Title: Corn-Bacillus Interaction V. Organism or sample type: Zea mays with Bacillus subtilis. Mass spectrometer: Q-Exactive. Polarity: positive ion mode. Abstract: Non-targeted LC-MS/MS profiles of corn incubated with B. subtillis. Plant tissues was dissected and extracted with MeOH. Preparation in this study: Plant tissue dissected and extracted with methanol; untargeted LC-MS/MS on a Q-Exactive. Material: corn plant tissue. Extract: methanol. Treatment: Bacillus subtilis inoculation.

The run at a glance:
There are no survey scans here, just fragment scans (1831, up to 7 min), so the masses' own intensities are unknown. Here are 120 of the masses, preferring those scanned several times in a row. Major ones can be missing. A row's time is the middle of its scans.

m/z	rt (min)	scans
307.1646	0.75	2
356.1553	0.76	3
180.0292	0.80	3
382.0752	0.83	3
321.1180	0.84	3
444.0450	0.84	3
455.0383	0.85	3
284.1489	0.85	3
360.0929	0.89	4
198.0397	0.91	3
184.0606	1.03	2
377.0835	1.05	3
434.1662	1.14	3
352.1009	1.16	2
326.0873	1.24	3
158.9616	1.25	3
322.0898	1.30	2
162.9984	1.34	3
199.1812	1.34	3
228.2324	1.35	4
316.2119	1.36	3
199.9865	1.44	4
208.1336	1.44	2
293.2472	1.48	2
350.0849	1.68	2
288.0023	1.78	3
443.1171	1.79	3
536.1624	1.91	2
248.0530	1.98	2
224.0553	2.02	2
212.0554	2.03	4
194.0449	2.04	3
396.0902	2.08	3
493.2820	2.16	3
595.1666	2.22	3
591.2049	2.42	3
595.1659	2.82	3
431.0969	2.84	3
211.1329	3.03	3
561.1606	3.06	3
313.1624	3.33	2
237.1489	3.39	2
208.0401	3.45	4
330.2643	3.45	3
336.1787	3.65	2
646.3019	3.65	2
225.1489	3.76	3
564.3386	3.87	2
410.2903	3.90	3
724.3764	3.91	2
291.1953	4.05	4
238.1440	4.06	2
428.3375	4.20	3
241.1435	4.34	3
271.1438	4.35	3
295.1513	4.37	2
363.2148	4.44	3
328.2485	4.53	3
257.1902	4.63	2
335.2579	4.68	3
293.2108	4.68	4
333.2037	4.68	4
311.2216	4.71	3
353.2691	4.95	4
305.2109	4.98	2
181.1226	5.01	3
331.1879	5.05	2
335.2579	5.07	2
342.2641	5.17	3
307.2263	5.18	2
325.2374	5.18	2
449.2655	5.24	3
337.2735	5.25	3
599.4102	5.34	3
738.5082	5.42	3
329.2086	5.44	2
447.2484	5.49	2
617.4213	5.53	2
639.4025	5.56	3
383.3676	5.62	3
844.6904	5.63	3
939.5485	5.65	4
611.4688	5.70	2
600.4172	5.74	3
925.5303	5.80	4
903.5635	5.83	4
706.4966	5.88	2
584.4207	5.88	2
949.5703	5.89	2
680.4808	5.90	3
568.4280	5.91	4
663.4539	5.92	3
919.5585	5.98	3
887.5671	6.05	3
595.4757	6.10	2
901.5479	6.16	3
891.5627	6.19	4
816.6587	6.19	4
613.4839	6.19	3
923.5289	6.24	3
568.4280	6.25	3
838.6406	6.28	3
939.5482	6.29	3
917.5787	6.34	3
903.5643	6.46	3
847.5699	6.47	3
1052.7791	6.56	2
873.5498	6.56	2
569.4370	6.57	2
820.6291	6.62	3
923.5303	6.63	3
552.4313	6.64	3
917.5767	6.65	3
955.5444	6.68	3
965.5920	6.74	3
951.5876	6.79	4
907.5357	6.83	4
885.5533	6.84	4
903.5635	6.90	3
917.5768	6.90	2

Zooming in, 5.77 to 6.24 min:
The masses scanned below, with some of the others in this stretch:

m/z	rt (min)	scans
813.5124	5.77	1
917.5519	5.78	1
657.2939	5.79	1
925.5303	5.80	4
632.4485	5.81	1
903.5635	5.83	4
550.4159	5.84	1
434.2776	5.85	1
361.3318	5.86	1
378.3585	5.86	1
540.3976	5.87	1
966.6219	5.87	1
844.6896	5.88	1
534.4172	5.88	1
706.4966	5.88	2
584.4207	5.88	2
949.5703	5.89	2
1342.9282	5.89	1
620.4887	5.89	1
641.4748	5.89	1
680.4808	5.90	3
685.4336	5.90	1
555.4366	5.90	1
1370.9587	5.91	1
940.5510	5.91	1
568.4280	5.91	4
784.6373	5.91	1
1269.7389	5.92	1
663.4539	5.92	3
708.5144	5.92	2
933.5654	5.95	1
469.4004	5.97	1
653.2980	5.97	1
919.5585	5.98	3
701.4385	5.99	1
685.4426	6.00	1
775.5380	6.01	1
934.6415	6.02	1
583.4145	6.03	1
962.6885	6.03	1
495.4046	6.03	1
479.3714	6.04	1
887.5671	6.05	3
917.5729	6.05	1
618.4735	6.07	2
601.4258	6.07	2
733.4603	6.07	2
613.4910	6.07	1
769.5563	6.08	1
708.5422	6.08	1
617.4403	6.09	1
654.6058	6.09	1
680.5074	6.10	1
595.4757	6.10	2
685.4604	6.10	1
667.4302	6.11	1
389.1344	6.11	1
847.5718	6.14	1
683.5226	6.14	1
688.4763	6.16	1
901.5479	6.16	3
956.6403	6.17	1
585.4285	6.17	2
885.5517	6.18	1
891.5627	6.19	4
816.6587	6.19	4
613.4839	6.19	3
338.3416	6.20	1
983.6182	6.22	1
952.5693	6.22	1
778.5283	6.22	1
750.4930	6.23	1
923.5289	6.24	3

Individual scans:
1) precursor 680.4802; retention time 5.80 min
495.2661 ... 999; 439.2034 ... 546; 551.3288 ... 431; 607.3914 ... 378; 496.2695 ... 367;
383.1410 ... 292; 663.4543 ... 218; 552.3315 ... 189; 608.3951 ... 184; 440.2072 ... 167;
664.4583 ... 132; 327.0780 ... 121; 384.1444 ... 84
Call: Likely Tris(2,4-di-tert-butylphenyl)phosphate, CC(C)(C)c1ccc(OP(=O)(Oc2ccc(C(C)(C)C)cc2C(C)(C)C)Oc2ccc(C(C)(C)C)cc2C(C)(C)C)c(C(C)(C)C)c1 (C42H63O4P, [M+NH4]+). (p = 0.86).
Structure candidates for C42H63O4P [M+NH4]+, most likely first:
  Tris(2,4-di-tert-butylphenyl)phosphate, CC(C)(C)c1ccc(OP(=O)(Oc2ccc(C(C)(C)C)cc2C(C)(C)C)Oc2ccc(C(C)(C)C)cc2C(C)(C)C)c(C(C)(C)C)c1: 0.86
  none of these: 0.14
Peak formulas, by exact mass:
  m/z 327.0780 C18H16O4P+
  m/z 383.1410 C22H24O4P+
  m/z 439.2034 C26H32O4P+
  m/z 495.2661 C30H40O4P+ (loss of C12H27N)
  m/z 551.3288 C34H48O4P+ (loss of C8H19N)
  m/z 607.3914 C38H56O4P+ (loss of C4H11N)
  m/z 663.4543 C42H64O4P+ (loss of NH3)

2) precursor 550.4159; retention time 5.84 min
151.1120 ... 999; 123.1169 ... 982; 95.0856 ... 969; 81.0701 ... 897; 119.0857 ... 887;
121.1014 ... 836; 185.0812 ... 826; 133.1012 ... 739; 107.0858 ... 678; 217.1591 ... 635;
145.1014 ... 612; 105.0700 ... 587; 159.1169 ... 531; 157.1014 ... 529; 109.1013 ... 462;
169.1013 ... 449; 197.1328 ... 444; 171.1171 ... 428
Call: Fragments with one fitting formula: 171.1171 C13H15+, 169.1013 C13H13+, 159.1169 C12H15+, 157.1014 C12H13+, 151.1120 C10H15O+, 145.1014 C11H13+, 133.1012 C10H13+, 123.1169 C9H15+, 121.1014 C9H13+, 119.0857 C9H11+, 109.1013 C8H13+, 107.0858 C8H11+, 105.0700 C8H9+, 95.0856 C7H11+, 81.0701 C6H9+.

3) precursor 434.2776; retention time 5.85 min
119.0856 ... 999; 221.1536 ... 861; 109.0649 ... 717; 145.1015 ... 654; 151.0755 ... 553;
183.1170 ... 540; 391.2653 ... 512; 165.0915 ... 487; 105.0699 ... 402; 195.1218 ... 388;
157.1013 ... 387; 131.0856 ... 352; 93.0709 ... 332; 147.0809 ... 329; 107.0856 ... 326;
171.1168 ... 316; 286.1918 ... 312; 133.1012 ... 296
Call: Fragments with one fitting formula: 171.1168 C13H15+, 165.0915 C10H13O2+, 157.1013 C12H13+, 145.1015 C11H13+, 133.1012 C10H13+, 131.0856 C10H11+, 119.0856 C9H11+, 109.0649 C7H9O+, 107.0856 C8H11+, 105.0699 C8H9+.

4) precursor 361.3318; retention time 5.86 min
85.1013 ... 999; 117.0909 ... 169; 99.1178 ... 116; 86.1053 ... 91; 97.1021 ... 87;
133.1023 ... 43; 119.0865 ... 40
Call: C21H45O4+; most likely C21H44O4 as [M+H]+. No structure assigned. This scan alone may not settle the call. (p = 0.71).
Structure candidates for C21H44O4 [M+H]+, most likely first:
  1-[1-(1-dodecoxypropan-2-yloxy)propan-2-yloxy]propan-2-ol, CCCCCCCCCCCCOCC(C)OCC(C)OCC(C)O: 0.09
  2-[2-(2-pentadecoxyethoxy)ethoxy]ethanol, CCCCCCCCCCCCCCCOCCOCCOCCO: 0.05
  2-[2-(2-dodecoxypropoxy)propoxy]propan-1-ol, CCCCCCCCCCCCOC(C)COC(C)COC(C)CO: 0.03
  none of these: 0.83
Peak formulas, by exact mass:
  m/z 85.1013 C6H13+
  m/z 97.1021 C7H13+
  m/z 99.1178 C7H15+
  m/z 117.0909 C6H13O2+
  m/z 119.0865 C9H11+

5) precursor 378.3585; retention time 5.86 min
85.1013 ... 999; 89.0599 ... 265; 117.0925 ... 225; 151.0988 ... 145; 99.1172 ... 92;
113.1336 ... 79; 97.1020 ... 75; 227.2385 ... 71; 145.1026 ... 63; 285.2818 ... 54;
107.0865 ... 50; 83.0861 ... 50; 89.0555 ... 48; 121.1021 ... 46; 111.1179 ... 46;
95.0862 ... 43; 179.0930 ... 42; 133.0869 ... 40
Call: Elutes with scan 4, and the two masses fit one molecule, C21H44O4, as [M+H]+ there and [M+NH4]+ here. Tentatively 1-[1-(1-dodecoxypropan-2-yloxy)propan-2-yloxy]propan-2-ol, CCCCCCCCCCCCOCC(C)OCC(C)OCC(C)O or a related isomer (C21H44O4, [M+NH4]+). (p = 0.54).
Peak formulas, by exact mass:
  m/z 83.0861 C6H11+
  m/z 85.1013 C6H13+
  m/z 95.0862 C7H11+
  m/z 97.1020 C7H13+
  m/z 99.1172 C7H15+
  m/z 107.0865 C8H11+
  m/z 111.1179 C8H15+
  m/z 113.1336 C8H17+
  m/z 121.1021 C9H13+

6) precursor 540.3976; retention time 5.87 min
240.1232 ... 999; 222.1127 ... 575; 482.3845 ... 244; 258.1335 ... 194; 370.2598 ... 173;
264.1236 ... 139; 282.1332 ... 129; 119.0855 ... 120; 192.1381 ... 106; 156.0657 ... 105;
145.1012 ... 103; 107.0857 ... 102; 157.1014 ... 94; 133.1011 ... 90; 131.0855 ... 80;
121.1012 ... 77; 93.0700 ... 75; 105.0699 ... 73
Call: Fragments with one fitting formula: 157.1014 C12H13+, 156.0657 C7H10NO3+, 145.1012 C11H13+, 133.1011 C10H13+, 131.0855 C10H11+, 121.1012 C9H13+, 119.0855 C9H11+, 107.0857 C8H11+, 105.0699 C8H9+, 93.0700 C7H9+.

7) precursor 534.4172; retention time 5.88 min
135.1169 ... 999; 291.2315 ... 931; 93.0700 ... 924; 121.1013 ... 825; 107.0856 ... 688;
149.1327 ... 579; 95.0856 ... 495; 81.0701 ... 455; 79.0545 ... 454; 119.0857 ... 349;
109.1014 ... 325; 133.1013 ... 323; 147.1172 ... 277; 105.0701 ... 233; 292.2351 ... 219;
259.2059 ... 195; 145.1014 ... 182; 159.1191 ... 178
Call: Best ion formula, uncertain: C32H56NO5+.
Peak formulas, by exact mass:
  m/z 79.0545 C6H7+
  m/z 81.0701 C6H9+
  m/z 93.0700 C7H9+
  m/z 95.0856 C7H11+
  m/z 105.0701 C8H9+
  m/z 107.0856 C8H11+
  m/z 109.1014 C8H13+
  m/z 119.0857 C9H11+
  m/z 121.1013 C9H13+
  m/z 133.1013 C10H13+
  m/z 135.1169 C10H15+
  m/z 145.1014 C11H13+
  m/z 147.1172 C11H15+
  m/z 149.1327 C11H17+
  m/z 259.2059 C18H27O+
  m/z 291.2315 C19H31O2+

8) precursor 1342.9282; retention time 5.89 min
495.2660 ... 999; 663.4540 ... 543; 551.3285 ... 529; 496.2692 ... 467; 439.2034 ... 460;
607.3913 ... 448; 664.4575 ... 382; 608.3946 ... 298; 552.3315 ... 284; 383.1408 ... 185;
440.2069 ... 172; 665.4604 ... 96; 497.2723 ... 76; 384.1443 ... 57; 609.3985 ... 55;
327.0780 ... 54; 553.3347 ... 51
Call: Appears at about the same time as scan 1, and together they fit one molecule, C42H63O4P, as [M+NH4]+ there and [2M+NH4]+ here. The ion is then C84H130NO8P2+.

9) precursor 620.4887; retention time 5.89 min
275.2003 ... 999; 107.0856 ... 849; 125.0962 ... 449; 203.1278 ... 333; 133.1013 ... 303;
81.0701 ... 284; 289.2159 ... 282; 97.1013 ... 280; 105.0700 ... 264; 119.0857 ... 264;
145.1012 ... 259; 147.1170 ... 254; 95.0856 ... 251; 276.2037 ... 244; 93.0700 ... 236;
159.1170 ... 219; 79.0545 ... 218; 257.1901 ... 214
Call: Best ion formula, uncertain: C37H66NO6+. (p = 0.56).
Peak formulas, by exact mass:
  m/z 79.0545 C6H7+
  m/z 81.0701 C6H9+
  m/z 93.0700 C7H9+
  m/z 95.0856 C7H11+
  m/z 97.1013 C7H13+
  m/z 105.0700 C8H9+
  m/z 107.0856 C8H11+
  m/z 119.0857 C9H11+
  m/z 125.0962 C8H13O+
  m/z 133.1013 C10H13+
  m/z 145.1012 C11H13+
  m/z 147.1170 C11H15+
  m/z 159.1170 C12H15+
  m/z 203.1278 C10H19O4+
  m/z 257.1901 C18H25O+
  m/z 275.2003 C18H27O2+
  m/z 289.2159 C19H29O2+

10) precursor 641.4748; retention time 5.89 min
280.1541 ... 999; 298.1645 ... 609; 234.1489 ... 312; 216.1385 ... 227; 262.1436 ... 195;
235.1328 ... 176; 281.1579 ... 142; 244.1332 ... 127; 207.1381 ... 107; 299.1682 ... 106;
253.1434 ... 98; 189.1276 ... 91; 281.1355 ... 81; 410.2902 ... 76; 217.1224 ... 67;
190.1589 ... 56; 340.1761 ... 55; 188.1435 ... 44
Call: Best ion formula, uncertain: C35H65N2O8+. (p = 0.67).
Peak formulas, by exact mass:
  m/z 188.1435 C13H18N+
  m/z 189.1276 C13H17O+
  m/z 190.1589 C13H20N+
  m/z 207.1381 C13H19O2+
  m/z 216.1385 C14H18NO+
  m/z 217.1224 C14H17O2+
  m/z 234.1489 C14H20NO2+
  m/z 235.1328 C14H19O3+
  m/z 244.1332 C15H18NO2+
  m/z 253.1434 C14H21O4+
  m/z 262.1436 C15H20NO3+
  m/z 280.1541 C15H22NO4+
  m/z 281.1355 C10H21N2O7+
  m/z 298.1645 C15H24NO5+
  m/z 340.1761 C17H26NO6+
  m/z 410.2902 C23H40NO5+

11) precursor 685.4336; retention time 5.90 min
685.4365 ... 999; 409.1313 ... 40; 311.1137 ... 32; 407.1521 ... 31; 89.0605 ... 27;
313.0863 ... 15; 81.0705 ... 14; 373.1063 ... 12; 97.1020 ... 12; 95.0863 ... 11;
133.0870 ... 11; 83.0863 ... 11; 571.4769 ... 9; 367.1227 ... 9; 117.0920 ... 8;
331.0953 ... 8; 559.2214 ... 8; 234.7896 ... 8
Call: Appears at about the same time as scan 1, and the two masses fit one molecule, C42H63O4P, as [M+NH4]+ there and [M+Na]+ here. The ion is then C42H63NaO4P+.

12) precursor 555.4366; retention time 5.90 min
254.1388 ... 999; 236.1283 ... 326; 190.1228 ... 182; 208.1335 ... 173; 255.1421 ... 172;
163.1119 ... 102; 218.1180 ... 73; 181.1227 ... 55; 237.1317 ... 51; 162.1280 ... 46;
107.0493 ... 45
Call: Best ion formula, uncertain: C31H59N2O6+. (p = 0.57).
Peak formulas, by exact mass:
  m/z 107.0493 C7H7O+
  m/z 162.1280 C11H16N+
  m/z 163.1119 C11H15O+
  m/z 181.1227 C11H17O2+
  m/z 190.1228 C12H16NO+
  m/z 208.1335 C12H18NO2+
  m/z 218.1180 C13H16NO2+
  m/z 236.1283 C13H18NO3+
  m/z 254.1388 C13H20NO4+

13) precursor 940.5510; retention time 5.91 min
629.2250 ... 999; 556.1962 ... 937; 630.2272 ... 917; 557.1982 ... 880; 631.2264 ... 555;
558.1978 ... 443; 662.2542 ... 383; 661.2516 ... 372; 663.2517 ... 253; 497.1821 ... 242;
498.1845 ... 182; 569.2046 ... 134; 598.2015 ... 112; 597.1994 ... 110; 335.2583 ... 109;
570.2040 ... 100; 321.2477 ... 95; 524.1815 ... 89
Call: No annotation.

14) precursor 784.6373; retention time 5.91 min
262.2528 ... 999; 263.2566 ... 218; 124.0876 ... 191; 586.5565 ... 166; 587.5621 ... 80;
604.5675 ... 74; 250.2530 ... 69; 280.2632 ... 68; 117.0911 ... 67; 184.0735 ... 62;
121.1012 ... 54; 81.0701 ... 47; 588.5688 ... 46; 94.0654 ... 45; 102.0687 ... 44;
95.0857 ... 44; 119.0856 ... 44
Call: Fragments with one fitting formula: 121.1012 C9H13+, 117.0911 C6H13O2+.

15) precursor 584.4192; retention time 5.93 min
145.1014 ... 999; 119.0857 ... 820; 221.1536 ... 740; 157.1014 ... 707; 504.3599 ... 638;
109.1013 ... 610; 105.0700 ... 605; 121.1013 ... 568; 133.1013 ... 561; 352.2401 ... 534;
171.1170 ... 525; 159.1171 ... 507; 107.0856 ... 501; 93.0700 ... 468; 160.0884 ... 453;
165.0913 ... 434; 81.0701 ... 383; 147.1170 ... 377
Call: Fragments with one fitting formula: 171.1170 C13H15+, 159.1171 C12H15+, 157.1014 C12H13+, 147.1170 C11H15+, 145.1014 C11H13+, 133.1013 C10H13+, 121.1013 C9H13+, 119.0857 C9H11+, 109.1013 C8H13+, 107.0856 C8H11+, 105.0700 C8H9+, 93.0700 C7H9+, 81.0701 C6H9+.

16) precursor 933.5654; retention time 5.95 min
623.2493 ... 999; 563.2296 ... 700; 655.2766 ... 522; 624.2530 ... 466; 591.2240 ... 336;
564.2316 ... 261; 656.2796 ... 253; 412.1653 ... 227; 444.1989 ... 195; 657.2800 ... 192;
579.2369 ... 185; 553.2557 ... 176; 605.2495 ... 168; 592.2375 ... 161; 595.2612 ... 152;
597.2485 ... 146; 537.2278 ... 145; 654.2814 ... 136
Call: Unknown.

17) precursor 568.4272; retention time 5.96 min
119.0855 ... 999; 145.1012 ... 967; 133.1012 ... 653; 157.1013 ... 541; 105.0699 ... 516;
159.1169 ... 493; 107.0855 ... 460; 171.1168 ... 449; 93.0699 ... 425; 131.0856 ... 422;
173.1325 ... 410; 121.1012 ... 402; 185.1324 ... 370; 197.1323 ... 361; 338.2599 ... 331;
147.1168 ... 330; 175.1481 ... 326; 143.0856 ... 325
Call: Candidate ion formulas, none certain: C38H54N3O+ 0.12. Fragments with one fitting formula: 173.1325 C13H17+, 171.1168 C13H15+, 159.1169 C12H15+, 157.1013 C12H13+, 147.1168 C11H15+, 145.1012 C11H13+, 143.0856 C11H11+, 133.1012 C10H13+, 131.0856 C10H11+, 121.1012 C9H13+, 119.0855 C9H11+, 107.0855 C8H11+, 105.0699 C8H9+, 93.0699 C7H9+.

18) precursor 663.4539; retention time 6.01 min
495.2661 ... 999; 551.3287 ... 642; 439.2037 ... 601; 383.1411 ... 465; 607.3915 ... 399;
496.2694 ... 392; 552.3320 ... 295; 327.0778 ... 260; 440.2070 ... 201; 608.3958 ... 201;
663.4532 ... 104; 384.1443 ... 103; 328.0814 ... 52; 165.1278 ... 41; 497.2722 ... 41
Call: This mass peaks at the same time as that of scan 1, and together they fit one molecule, C42H63O4P, as [M+NH4]+ there and [M+H]+ here. [M+H]+ of Tris(2,4-di-tert-butylphenyl)phosphate (C42H63O4P); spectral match. CC(C)(C)c1ccc(OP(=O)(Oc2ccc(C(C)(C)C)cc2C(C)(C)C)Oc2ccc(C(C)(C)C)cc2C(C)(C)C)c(C(C)(C)C)c1.
Peak formulas, by exact mass:
  m/z 327.0778 C18H16O4P+
  m/z 383.1411 C22H24O4P+
  m/z 439.2037 C26H32O4P+
  m/z 495.2661 C30H40O4P+ (loss of C12H24)
  m/z 551.3287 C34H48O4P+ (loss of C8H16)
  m/z 607.3915 C38H56O4P+ (loss of C4H8)
  m/z 663.4532 precursor

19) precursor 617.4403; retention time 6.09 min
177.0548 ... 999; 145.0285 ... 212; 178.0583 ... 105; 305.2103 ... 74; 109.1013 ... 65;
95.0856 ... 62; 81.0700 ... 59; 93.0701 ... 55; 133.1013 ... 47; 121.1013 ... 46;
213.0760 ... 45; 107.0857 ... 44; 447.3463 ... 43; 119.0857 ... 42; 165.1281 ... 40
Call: Best ion formula, uncertain: C37H61O7+. (p = 0.60).
Structure candidates, most likely first:
  COc1cc(C=CC(=O)OCC2COC(=O)CCCCCCCCCCCCCCCCCCCCCCCO2)ccc1O as [M+H]+: 0.20
  COc1cc(C=CC(=O)OCCCCCCCCCCCCCCCCCCCCCCCC(=O)OCC(O)CO)ccc1O as [M+H-H2O]+: 0.06
  none of these: 0.74
Peak formulas, by exact mass:
  m/z 81.0700 C6H9+
  m/z 93.0701 C7H9+
  m/z 95.0856 C7H11+
  m/z 107.0857 C8H11+
  m/z 109.1013 C8H13+
  m/z 119.0857 C9H11+
  m/z 121.1013 C9H13+
  m/z 133.1013 C10H13+
  m/z 145.0285 C9H5O2+
  m/z 165.1281 C11H17O+
  m/z 177.0548 C10H9O3+
  m/z 213.0760 C10H13O5+
  m/z 305.2103 C19H29O3+
  m/z 447.3463 C28H47O4+ (loss of C9H14O3)

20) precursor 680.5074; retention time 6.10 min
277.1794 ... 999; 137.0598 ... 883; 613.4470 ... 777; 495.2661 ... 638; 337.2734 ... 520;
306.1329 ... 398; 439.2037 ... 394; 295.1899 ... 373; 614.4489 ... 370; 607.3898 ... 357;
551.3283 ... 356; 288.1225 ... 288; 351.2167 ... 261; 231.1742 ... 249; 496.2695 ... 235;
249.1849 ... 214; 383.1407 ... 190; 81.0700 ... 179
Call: Best ion formula, uncertain: C39H70NO8+. (p = 0.73).
Peak formulas, by exact mass:
  m/z 81.0700 C6H9+
  m/z 137.0598 C8H9O2+
  m/z 231.1742 C16H23O+
  m/z 249.1849 C16H25O2+
  m/z 277.1794 C17H25O3+
  m/z 288.1225 C16H18NO4+
  m/z 295.1899 C17H27O4+
  m/z 306.1329 C16H20NO5+
  m/z 337.2734 C21H37O3+
  m/z 351.2167 C20H31O5+
  m/z 613.4470 C38H61O6+

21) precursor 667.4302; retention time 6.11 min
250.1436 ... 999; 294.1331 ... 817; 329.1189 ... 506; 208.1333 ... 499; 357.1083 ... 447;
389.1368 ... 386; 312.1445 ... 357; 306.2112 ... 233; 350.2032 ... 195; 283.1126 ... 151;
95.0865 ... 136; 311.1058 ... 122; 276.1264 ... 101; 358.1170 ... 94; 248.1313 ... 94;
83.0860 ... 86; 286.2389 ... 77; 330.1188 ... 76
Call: Fragments with one fitting formula: 83.0860 C6H11+.

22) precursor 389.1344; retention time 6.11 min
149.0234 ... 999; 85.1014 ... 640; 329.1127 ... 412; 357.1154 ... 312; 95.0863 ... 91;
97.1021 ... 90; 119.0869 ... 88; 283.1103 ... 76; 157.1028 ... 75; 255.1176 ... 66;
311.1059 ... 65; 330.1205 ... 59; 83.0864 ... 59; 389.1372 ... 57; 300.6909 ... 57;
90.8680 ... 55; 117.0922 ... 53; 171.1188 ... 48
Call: Best ion formula, uncertain: C19H21N2O7+. This scan alone may not settle the call. (p = 0.79).
Peak formulas, by exact mass:
  m/z 83.0864 C6H11+
  m/z 85.1014 C6H13+
  m/z 95.0863 C7H11+
  m/z 97.1021 C7H13+
  m/z 149.0234 C8H5O3+
  m/z 329.1127 C17H17N2O5+ (loss of C2H4O2)
  m/z 389.1372 precursor

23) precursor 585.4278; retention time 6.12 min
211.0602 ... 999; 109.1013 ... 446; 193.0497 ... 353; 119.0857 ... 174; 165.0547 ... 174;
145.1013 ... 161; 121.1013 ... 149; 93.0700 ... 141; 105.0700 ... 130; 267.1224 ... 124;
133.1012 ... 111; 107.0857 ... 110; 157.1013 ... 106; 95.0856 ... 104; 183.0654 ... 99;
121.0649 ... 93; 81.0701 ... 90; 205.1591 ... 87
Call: Best ion formula, uncertain: C40H57O3+. This scan alone may not settle the call. (p = 0.50).
Peak formulas, by exact mass:
  m/z 81.0701 C6H9+
  m/z 93.0700 C7H9+
  m/z 95.0856 C7H11+
  m/z 105.0700 C8H9+
  m/z 107.0857 C8H11+
  m/z 109.1013 C8H13+
  m/z 119.0857 C9H11+
  m/z 121.0649 C8H9O+
  m/z 121.1013 C9H13+
  m/z 133.1012 C10H13+
  m/z 145.1013 C11H13+
  m/z 157.1013 C12H13+
  m/z 165.0547 C9H9O3+
  m/z 205.1591 C14H21O+

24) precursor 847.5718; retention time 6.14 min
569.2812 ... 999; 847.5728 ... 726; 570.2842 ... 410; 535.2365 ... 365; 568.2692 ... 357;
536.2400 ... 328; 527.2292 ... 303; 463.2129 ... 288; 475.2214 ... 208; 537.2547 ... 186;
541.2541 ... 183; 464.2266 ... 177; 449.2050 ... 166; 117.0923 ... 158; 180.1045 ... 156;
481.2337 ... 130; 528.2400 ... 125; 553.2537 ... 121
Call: Best ion formula, uncertain: C53H75N4O5+. (p = 0.67).
Peak formulas, by exact mass:
  m/z 463.2129 C29H27N4O2+
  m/z 464.2266 C34H28N2+•
  m/z 475.2214 C28H31N2O5+
  m/z 527.2292 C30H31N4O5+
  m/z 536.2400 C32H32N4O4+•
  m/z 568.2692 C33H36N4O5+•
  m/z 847.5728 precursor

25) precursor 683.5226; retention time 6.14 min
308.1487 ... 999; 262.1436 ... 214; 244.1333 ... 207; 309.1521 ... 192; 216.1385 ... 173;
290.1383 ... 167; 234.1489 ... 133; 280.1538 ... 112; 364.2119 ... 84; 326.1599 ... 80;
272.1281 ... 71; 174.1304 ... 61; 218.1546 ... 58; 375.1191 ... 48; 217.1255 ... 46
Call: Best ion formula, uncertain: C38H71N2O8+. (p = 0.58).
Peak formulas, by exact mass:
  m/z 216.1385 C14H18NO+
  m/z 218.1546 C14H20NO+
  m/z 234.1489 C14H20NO2+
  m/z 244.1333 C15H18NO2+
  m/z 262.1436 C15H20NO3+
  m/z 272.1281 C16H18NO3+
  m/z 280.1538 C15H22NO4+
  m/z 290.1383 C16H20NO4+
  m/z 308.1487 C16H22NO5+
  m/z 326.1599 C16H24NO6+
  m/z 364.2119 C20H30NO5+

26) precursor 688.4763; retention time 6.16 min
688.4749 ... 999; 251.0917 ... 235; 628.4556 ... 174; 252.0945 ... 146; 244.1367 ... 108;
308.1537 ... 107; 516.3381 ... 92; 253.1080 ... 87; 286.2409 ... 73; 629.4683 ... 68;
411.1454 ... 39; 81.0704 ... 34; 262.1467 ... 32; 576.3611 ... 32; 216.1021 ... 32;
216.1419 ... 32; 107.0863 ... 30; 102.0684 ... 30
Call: Best ion formula, uncertain: C38H67NNaO8+. (p = 0.70).
Peak formulas, by exact mass:
  m/z 81.0704 C6H9+
  m/z 107.0863 C8H11+
  m/z 216.1021 C13H14NO2+
  m/z 251.0917 C13H15O5+
  m/z 252.0945 C20H12+•
  m/z 253.1080 C13H17O5+
  m/z 576.3611 C31H53NaO8+•
  m/z 628.4556 C36H63NNaO6+ (loss of C2H4O2)
  m/z 629.4683 C38H63NO6+•
  m/z 688.4749 precursor

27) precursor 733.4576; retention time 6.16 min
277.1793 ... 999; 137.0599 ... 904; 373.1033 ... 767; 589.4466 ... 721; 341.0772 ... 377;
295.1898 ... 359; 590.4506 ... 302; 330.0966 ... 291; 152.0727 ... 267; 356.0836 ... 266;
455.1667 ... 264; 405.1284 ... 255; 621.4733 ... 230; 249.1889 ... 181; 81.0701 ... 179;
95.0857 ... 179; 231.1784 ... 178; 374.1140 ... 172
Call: Fragments with one fitting formula: 95.0857 C7H11+, 81.0701 C6H9+.

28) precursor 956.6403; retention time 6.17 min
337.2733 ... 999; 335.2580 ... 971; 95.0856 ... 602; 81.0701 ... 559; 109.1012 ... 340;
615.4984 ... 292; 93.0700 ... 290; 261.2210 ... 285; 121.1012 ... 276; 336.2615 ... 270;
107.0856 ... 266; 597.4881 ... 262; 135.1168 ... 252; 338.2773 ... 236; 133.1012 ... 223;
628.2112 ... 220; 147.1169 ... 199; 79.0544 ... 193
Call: Fragments with one fitting formula: 147.1169 C11H15+, 135.1168 C10H15+, 133.1012 C10H13+, 121.1012 C9H13+, 109.1012 C8H13+, 107.0856 C8H11+, 95.0856 C7H11+, 93.0700 C7H9+, 81.0701 C6H9+, 79.0544 C6H7+.

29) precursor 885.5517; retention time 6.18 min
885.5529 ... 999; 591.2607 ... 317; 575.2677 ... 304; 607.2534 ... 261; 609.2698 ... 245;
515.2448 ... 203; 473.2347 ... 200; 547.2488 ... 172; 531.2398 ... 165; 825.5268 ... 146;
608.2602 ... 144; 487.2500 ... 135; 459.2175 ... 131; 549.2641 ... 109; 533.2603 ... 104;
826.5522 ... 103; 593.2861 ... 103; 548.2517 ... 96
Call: Best ion formula, uncertain: C55H73N4O6+. This scan alone may not settle the call. (p = 0.71).
Structure candidates for C55H72N4O6 [M+H]+, most likely first:
  Pheophytin-b, C=Cc1c(C)c2cc3nc(c4c5[nH]c(cc6nc(cc1[nH]2)C(C=O)=C6CC)c(C)c5C(=O)C4C(=O)OC)C(CCC(=O)OCC=C(C)CCCC(C)CCCC(C)CCCC(C)C)C3C: 0.09
  CC=C1c2cc3[nH]c4c(c3C)C(=O)C(C(=O)OC)=c4c3nc(cc4[nH]c(cc(n2)C1C)c(=C(C)O)c4C)C(C)C3CCC(=O)OCC=C(C)CCCC(C)CCCC(C)CCC=C(C)C: 0.04
  C=CC1=C(C)C2=NC1=CC1=NC(=CC3=C(C)C4C(=O)C(C(=O)OC)C(=C5NC(=C2)C(C)C5CCC(=O)OCC=C(C)CCCC(C)CCCC(C)CCCC(C)C)C4=N3)C(CC)=C1C=O: 0.03
  C=CC1=C(CO)c2cc3[nH]c(cc4nc(c5c6[nH]c(cc1n2)c(C)c6C(O)=C5C(=O)OC)C(CCC(=O)OCC=C(C)CCCC(C)CCCC(C)CCCC(C)C)C4C)c(C)c3C=C: 0.03
  C=CC1=C(C)c2cc3[nH]c(c4c5nc(cc6[nH]c(cc1n2)c(C=O)c6CC)C(C)=C5C(=O)C4C(=O)OC)C(CCC(=O)OCC=C(C)CCCC(C)CCCC(C)CCCC(C)C)C3C: 0.03
  none of these: 0.78
Peak formulas, by exact mass:
  m/z 473.2347 C31H29N4O+
  m/z 531.2398 C33H31N4O3+
  m/z 547.2488 C36H35O5+
  m/z 549.2641 C36H37O5+
  m/z 591.2607 C35H35N4O5+
  m/z 607.2534 C35H35N4O6+
  m/z 609.2698 C35H37N4O6+
  m/z 826.5522 C54H72N3O4+ (loss of CHNO2)
  m/z 885.5529 precursor

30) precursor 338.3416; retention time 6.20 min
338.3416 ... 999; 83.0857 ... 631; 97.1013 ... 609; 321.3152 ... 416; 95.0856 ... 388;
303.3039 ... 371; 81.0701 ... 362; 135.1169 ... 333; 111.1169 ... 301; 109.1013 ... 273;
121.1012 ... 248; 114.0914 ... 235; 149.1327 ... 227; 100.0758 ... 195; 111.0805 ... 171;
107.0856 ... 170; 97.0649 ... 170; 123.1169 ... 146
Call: C22H44NO+; most likely C22H43NO as [M+H]+. No structure assigned. (p = 0.98). Likely class: Fatty Acyls.
Peak formulas, by exact mass:
  m/z 81.0701 C6H9+
  m/z 83.0857 C6H11+
  m/z 95.0856 C7H11+
  m/z 97.0649 C6H9O+
  m/z 97.1013 C7H13+
  m/z 100.0758 C5H10NO+
  m/z 107.0856 C8H11+
  m/z 109.1013 C8H13+
  m/z 111.0805 C7H11O+
  m/z 111.1169 C8H15+
  m/z 114.0914 C6H12NO+
  m/z 121.1012 C9H13+
  m/z 123.1169 C9H15+
  m/z 135.1169 C10H15+
  m/z 149.1327 C11H17+
  m/z 303.3039 C22H39+ (loss of H2O + NH3)
  m/z 321.3152 C22H41O+ (loss of NH3)
  m/z 338.3416 precursor

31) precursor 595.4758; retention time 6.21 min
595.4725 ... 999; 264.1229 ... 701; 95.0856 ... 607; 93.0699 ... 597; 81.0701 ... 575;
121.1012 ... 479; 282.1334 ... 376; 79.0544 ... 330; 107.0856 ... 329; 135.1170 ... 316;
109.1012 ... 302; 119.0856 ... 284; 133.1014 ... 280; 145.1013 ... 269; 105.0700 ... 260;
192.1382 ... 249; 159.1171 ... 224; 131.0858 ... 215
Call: Fragments with one fitting formula: 159.1171 C12H15+, 145.1013 C11H13+, 135.1170 C10H15+, 133.1014 C10H13+, 131.0858 C10H11+, 121.1012 C9H13+, 119.0856 C9H11+, 109.1012 C8H13+, 107.0856 C8H11+, 105.0700 C8H9+, 95.0856 C7H11+, 93.0699 C7H9+, 81.0701 C6H9+, 79.0544 C6H7+.

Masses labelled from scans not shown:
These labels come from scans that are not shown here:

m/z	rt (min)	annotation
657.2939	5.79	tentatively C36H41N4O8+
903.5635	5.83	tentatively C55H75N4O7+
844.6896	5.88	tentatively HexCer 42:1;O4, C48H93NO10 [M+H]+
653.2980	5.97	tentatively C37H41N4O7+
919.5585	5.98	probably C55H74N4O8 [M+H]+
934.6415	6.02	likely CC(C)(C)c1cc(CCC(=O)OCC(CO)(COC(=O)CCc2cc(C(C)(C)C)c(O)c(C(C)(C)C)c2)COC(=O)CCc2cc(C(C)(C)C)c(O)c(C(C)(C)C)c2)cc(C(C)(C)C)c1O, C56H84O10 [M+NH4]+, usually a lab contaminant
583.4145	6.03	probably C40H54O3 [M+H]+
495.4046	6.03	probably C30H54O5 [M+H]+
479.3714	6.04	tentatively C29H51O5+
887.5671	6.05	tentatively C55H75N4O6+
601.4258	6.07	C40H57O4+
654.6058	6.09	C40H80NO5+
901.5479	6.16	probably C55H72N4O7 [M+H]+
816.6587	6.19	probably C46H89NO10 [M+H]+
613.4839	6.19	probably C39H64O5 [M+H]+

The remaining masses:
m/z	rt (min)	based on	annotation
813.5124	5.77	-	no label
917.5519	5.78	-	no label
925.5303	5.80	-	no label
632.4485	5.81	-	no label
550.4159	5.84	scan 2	no label
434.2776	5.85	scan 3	no label
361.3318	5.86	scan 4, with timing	probably [M+H]+ of the molecule that gives 378.3585 (C21H44O4), usually a lab contaminant
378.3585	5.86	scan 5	tentatively 1-[1-(1-dodecoxypropan-2-yloxy)propan-2-yloxy]propan-2-ol or an isomer, C21H44O4 [M+NH4]+, usually a lab contaminant
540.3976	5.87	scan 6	no label
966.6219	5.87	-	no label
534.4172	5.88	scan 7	tentatively C32H56NO5+
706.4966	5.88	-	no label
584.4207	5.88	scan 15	no label
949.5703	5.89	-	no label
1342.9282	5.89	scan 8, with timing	probably [2M+NH4]+ of the molecule that gives 663.4539 (putatively Tris(2,4-di-tert-butylphenyl)phosphate), usually a lab contaminant
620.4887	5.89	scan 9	tentatively C37H66NO6+
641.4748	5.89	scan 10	tentatively C35H65N2O8+
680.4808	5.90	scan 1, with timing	probably [M+NH4]+ of the molecule that gives 663.4539 (putatively Tris(2,4-di-tert-butylphenyl)phosphate), usually a lab contaminant
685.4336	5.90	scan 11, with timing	probably [M+Na]+ of the molecule that gives 663.4539 (putatively Tris(2,4-di-tert-butylphenyl)phosphate), usually a lab contaminant
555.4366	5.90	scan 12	tentatively C31H59N2O6+
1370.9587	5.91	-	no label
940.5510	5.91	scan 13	no label
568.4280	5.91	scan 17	no label
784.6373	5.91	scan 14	no label
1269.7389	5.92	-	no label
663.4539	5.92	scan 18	putatively Tris(2,4-di-tert-butylphenyl)phosphate, C42H63O4P [M+H]+, usually a lab contaminant
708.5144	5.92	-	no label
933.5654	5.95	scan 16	no label
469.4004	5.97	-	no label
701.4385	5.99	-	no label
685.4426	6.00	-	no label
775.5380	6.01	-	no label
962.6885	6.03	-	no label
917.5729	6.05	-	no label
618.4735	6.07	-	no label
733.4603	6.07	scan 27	no label
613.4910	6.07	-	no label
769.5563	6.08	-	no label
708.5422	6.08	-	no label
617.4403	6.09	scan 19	tentatively C37H61O7+
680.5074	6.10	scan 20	tentatively C39H70NO8+
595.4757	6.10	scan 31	no label
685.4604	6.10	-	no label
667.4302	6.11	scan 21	no label
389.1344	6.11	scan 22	tentatively C19H21N2O7+
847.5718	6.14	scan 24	tentatively C53H75N4O5+
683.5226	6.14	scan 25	tentatively C38H71N2O8+
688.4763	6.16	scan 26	tentatively C38H67NNaO8+
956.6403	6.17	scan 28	no label
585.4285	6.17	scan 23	tentatively C40H57O3+
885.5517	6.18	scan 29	tentatively C55H73N4O6+
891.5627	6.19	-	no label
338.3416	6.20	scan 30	probably C22H43NO [M+H]+
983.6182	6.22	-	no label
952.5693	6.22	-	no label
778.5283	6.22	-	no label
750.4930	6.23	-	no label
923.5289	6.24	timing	probably [M+Na]+ of the molecule that gives 901.5479 (C55H72N4O7)

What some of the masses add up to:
- At 5.86 min, 2 masses probably come from one molecule, tentatively 1-[1-(1-dodecoxypropan-2-yloxy)propan-2-yloxy]propan-2-ol or an isomer (C21H44O4), usually a lab contaminant: 378.3585 [M+NH4]+ and 361.3318 [M+H]+.
- At 5.92 min, 4 masses probably come from one molecule, putatively Tris(2,4-di-tert-butylphenyl)phosphate (C42H63O4P), usually a lab contaminant: 663.4539 [M+H]+, 685.4336 [M+Na]+, 680.4808 [M+NH4]+ and 1342.9282 [2M+NH4]+.
- At 6.16 min, 2 masses probably come from one molecule, C55H72N4O7: 901.5479 [M+H]+ and 923.5289 [M+Na]+.